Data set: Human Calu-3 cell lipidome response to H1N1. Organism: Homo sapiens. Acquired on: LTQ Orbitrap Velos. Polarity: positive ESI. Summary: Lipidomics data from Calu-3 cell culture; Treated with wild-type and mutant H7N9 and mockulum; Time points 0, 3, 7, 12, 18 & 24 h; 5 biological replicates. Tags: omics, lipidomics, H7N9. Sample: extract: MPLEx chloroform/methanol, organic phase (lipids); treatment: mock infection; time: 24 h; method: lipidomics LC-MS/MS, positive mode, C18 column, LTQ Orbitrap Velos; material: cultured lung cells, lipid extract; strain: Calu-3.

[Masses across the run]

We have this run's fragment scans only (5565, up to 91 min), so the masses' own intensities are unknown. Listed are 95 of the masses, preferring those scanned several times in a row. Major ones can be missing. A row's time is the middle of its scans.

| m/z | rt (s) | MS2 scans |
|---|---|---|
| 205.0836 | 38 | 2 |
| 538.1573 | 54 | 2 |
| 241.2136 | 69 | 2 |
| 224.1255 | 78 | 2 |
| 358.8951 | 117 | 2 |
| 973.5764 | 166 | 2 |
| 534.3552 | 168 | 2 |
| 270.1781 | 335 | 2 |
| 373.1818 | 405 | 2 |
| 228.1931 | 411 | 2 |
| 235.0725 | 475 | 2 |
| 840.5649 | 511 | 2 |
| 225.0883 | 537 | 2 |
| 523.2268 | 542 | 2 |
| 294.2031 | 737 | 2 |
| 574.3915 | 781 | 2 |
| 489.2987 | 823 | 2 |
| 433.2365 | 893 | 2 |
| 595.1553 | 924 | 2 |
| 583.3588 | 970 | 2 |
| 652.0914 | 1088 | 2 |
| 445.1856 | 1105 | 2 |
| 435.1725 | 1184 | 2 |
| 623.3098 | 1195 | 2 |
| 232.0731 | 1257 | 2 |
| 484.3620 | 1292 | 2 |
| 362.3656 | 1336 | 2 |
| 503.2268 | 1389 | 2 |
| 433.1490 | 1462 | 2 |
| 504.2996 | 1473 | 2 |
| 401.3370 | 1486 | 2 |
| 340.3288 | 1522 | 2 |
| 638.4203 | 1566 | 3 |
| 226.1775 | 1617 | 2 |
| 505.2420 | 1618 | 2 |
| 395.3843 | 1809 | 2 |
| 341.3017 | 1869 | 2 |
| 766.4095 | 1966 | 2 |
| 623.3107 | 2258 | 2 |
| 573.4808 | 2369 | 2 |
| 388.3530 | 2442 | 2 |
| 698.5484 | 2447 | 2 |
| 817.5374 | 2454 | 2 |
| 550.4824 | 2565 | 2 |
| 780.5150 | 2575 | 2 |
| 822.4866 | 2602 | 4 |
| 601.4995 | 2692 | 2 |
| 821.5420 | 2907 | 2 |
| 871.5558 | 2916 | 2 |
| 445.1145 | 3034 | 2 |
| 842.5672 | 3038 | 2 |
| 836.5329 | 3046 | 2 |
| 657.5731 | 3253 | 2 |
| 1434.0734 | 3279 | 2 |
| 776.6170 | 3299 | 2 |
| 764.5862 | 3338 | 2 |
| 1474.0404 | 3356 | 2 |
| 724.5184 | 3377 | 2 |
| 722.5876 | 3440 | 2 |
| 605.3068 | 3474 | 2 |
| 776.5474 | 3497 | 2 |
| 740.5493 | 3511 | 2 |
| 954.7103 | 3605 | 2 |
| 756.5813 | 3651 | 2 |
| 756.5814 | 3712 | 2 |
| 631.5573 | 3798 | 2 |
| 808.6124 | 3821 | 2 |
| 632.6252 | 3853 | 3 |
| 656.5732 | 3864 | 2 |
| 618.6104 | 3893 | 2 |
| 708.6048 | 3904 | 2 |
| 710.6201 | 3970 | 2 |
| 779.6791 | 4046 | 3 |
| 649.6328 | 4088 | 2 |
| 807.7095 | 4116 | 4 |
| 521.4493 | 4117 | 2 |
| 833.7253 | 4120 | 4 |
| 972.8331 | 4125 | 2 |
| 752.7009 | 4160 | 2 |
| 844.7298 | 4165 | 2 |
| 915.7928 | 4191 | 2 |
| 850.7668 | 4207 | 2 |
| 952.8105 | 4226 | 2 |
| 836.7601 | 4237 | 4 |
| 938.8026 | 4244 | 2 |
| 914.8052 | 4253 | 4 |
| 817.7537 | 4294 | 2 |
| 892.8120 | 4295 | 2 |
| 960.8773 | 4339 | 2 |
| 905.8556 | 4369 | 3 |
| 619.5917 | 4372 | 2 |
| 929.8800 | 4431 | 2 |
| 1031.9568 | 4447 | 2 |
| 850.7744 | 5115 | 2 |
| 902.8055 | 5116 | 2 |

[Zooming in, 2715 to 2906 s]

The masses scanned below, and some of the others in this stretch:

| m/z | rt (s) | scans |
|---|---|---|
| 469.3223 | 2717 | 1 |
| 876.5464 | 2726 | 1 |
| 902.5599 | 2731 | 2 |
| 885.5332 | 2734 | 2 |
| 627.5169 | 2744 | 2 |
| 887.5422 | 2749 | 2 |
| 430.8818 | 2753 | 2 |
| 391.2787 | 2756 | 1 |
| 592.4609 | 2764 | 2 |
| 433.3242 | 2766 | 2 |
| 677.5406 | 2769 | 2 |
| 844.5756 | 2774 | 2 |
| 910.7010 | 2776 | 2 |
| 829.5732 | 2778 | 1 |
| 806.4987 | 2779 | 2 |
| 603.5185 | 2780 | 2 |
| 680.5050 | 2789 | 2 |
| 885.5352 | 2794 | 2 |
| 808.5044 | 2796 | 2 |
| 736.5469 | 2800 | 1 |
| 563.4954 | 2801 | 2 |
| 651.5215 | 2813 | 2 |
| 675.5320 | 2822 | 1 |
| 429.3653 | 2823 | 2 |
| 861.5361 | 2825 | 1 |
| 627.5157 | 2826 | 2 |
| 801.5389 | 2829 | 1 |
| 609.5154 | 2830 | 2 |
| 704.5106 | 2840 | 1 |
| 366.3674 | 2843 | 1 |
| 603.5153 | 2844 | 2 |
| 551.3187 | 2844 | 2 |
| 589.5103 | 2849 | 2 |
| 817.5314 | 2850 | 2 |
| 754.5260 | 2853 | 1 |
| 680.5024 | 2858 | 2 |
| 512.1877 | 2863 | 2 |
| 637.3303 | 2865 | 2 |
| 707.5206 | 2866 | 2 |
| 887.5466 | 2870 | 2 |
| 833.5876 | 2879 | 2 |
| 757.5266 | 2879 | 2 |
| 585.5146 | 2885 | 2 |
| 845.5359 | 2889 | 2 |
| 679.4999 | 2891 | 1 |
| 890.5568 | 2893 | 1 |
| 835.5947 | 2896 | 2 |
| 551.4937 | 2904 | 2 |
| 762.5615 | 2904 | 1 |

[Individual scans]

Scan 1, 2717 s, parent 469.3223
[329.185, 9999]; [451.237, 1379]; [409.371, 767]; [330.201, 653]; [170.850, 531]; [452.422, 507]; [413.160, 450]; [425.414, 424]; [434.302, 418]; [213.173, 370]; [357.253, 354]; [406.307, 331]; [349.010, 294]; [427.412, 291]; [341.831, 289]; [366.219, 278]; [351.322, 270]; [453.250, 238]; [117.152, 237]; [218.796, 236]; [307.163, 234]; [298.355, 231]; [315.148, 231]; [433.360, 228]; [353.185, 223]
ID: Ion formula probably C32H41N2O+.

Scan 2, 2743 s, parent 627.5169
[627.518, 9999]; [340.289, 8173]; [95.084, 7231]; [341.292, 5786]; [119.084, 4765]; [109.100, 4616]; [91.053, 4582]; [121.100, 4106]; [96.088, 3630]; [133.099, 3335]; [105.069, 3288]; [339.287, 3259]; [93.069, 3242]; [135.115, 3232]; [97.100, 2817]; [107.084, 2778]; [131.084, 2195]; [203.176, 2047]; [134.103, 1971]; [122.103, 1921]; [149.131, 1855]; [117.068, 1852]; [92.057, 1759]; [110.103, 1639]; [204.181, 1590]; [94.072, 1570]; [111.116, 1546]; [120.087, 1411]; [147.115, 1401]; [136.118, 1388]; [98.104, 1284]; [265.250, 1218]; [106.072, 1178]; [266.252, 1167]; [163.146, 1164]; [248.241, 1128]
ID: Low-mass fragments fit 97.100 C7H13+.

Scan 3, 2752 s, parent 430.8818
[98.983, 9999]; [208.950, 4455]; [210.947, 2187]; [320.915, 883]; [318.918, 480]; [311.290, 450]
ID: Reads as inorganic or metal-containing ion.

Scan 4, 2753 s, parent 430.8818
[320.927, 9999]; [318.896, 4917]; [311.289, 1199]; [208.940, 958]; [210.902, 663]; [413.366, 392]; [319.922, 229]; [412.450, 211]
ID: Reads as inorganic or metal-containing ion.

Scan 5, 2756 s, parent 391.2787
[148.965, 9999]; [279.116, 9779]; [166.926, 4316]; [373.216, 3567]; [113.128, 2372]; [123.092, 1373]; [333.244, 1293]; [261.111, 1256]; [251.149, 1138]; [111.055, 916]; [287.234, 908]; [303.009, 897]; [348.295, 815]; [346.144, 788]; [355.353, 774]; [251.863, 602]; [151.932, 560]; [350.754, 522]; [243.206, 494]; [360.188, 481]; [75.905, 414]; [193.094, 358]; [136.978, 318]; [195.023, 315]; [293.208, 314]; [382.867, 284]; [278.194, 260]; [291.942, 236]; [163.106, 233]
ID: Low-mass fragments fit 123.092 C7H11N2+, 111.055 C5H7N2O+.

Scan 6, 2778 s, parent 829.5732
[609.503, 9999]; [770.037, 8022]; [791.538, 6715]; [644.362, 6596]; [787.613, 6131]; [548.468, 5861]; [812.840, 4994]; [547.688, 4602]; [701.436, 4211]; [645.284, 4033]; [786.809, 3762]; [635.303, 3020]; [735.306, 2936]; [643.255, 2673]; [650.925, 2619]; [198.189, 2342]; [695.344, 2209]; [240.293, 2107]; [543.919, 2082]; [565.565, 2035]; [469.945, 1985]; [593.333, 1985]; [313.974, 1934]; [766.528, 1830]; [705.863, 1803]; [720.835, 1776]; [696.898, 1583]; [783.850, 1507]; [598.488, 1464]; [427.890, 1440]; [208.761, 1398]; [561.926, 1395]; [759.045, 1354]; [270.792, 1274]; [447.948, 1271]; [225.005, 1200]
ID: Ion formula probably C42H83N2NaO10P+. This ion alone may not settle the call.

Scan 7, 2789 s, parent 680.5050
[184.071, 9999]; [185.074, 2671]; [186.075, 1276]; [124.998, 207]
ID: Reads as inorganic or metal-containing ion. This scan alone may not settle the call.

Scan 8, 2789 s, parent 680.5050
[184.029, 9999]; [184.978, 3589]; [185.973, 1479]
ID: Reads as inorganic or metal-containing ion. This scan alone may not settle the call.

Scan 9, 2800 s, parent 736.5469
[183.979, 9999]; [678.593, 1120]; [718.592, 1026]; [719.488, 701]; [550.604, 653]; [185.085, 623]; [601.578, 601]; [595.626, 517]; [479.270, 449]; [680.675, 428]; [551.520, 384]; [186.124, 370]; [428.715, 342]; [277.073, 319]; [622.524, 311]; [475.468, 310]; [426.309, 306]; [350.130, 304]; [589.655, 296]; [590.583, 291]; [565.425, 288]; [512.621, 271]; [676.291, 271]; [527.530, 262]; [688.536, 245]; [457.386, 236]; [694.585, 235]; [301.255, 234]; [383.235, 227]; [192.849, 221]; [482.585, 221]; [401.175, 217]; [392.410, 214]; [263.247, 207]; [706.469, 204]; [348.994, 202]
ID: Ion formula probably C39H79NO9P+. This scan alone may not settle the call.
Peak assignments:
- 601.578 C37H77O5+

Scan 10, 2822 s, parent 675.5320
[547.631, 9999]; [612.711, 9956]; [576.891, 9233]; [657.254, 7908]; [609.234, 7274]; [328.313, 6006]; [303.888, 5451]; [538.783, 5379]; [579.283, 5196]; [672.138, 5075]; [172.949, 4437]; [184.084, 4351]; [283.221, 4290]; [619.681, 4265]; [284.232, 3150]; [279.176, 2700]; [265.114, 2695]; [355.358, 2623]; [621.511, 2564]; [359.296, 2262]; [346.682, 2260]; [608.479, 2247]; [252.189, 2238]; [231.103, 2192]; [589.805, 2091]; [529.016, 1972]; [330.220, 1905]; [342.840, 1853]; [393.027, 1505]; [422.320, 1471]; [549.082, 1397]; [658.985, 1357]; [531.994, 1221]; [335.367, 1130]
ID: The ion is C43H72NaO4+. This ion alone may not settle the call. Much of the strong signal is not assigned to this ion.

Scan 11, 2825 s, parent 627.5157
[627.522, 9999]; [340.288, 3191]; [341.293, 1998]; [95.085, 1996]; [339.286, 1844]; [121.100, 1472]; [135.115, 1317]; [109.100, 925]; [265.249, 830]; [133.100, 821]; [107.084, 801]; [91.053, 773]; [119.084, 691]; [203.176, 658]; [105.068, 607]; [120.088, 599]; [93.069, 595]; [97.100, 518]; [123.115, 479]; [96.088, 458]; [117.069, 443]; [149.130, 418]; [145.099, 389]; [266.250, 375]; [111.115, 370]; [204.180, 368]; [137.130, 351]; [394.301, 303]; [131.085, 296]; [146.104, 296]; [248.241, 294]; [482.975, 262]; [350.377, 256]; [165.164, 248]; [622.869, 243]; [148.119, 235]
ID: Low-mass fragments fit 165.164 C12H21+, 131.085 C10H11+, 97.100 C7H13+.

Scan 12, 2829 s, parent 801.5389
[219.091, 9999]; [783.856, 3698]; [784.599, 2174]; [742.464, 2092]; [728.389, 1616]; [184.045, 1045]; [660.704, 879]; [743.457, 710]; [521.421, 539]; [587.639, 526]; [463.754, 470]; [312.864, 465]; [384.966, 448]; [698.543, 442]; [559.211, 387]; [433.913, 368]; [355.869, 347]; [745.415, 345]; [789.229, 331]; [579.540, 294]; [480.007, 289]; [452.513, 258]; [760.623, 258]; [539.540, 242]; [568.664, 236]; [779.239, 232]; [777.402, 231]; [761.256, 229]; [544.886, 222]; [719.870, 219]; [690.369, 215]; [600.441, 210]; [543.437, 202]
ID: Ion formula probably C42H78N2O10P+.
Peak assignments:
- 184.045 C4H10NO7+
- 219.091 C15H11N2+
- 742.464 C39H69NO10P+ (loss of C3H9N)
- 743.457 C38H68N2O10P+ (loss of C4H10)

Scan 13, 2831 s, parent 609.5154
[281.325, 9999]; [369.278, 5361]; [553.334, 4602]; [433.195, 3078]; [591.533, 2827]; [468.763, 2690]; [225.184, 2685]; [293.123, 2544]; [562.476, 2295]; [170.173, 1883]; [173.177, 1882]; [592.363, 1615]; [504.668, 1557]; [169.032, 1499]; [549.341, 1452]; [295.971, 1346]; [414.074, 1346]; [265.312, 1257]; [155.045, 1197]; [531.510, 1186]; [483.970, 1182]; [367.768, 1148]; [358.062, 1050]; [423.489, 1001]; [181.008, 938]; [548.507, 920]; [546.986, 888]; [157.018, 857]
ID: Low-mass fragments fit 173.177 C8H21N4+, 155.045 C6H7N2O3+.

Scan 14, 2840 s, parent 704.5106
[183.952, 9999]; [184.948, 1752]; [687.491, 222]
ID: Candidate ion formulas, none certain: C33H76N3O8P2+, score 0.16.

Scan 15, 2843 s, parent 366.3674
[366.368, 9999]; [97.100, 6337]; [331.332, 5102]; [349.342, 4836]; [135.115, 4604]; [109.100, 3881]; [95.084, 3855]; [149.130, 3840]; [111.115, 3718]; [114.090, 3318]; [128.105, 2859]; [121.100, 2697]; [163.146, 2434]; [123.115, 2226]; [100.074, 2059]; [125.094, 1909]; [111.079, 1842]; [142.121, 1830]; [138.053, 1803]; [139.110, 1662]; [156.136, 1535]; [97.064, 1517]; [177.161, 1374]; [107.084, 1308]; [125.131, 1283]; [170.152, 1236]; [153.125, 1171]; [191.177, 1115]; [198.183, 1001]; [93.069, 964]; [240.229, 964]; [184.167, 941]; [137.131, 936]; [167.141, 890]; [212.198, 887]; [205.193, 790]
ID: Mass differences fit NH3 to 349.342, H2O + NH3 to 331.332.

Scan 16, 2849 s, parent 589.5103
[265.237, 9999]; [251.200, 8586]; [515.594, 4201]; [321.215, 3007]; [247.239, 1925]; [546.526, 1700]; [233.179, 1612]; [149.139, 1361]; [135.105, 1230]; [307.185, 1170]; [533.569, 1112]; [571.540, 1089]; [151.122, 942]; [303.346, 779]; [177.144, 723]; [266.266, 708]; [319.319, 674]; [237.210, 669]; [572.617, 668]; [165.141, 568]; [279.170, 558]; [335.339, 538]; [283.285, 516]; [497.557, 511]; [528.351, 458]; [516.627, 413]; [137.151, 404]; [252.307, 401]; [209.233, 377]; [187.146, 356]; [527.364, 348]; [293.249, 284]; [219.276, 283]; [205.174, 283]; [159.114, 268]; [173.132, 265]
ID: Low-mass fragments fit 151.122 C9H15N2+, 149.139 C5H17N4O+.

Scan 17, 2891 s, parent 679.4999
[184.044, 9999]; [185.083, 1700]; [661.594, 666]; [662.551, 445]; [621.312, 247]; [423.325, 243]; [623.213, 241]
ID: Candidate ion formulas, none certain: C35H72N2O8P+, score 0.11.

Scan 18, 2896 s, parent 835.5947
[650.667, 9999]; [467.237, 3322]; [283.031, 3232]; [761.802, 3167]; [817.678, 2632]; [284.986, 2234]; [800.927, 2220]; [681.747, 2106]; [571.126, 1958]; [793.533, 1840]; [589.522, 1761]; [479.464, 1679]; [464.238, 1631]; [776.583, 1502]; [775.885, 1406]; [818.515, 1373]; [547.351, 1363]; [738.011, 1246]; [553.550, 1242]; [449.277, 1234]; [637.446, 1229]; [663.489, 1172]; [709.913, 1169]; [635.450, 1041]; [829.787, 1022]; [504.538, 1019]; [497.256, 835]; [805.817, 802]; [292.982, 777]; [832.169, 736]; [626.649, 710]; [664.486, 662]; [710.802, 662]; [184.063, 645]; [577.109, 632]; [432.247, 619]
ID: Ion formula probably C47H84N2O8P+. This scan alone may not settle the call.

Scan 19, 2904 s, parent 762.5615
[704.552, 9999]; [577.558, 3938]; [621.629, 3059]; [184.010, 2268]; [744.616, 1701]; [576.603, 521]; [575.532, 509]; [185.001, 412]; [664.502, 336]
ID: Ion formula probably C41H81NO9P+. This scan alone may not settle the call.

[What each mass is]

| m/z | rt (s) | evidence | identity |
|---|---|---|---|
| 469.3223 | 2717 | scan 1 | tentatively C32H41N2O+ |
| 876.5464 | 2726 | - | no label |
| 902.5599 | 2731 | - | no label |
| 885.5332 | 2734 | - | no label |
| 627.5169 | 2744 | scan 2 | no label |
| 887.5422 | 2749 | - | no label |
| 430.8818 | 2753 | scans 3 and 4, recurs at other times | probably an inorganic or metal-containing ion (perhaps background, or a peak's tail) |
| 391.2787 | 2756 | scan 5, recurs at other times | no label (perhaps background, or a peak's tail) |
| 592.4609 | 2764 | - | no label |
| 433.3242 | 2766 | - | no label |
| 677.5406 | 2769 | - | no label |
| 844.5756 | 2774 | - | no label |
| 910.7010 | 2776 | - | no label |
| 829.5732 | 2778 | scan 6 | tentatively C42H83N2NaO10P+ |
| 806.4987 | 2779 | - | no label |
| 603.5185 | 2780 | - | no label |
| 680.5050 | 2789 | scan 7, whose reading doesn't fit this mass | no label |
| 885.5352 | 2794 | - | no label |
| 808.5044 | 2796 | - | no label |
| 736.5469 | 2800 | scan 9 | tentatively C39H79NO9P+ |
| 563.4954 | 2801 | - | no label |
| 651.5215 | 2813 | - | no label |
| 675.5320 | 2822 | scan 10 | probably C43H72NaO4+ (the spectrum may be mixed) |
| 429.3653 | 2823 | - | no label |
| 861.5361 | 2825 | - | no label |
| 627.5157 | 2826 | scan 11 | no label |
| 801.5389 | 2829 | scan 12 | tentatively C42H78N2O10P+ |
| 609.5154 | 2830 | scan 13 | no label |
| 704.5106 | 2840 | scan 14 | no label |
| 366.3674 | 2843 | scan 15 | no label |
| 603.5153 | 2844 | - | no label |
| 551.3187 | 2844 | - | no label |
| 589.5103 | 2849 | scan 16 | no label |
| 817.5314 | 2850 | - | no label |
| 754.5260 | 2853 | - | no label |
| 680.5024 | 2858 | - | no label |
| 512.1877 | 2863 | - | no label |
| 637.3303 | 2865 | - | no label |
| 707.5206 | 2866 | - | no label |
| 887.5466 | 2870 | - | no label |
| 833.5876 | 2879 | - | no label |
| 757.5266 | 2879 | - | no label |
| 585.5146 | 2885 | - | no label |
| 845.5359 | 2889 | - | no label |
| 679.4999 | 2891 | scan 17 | no label |
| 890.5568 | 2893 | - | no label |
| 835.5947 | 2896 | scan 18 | tentatively C47H84N2O8P+ |
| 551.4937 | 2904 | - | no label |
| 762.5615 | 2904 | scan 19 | tentatively C41H81NO9P+ |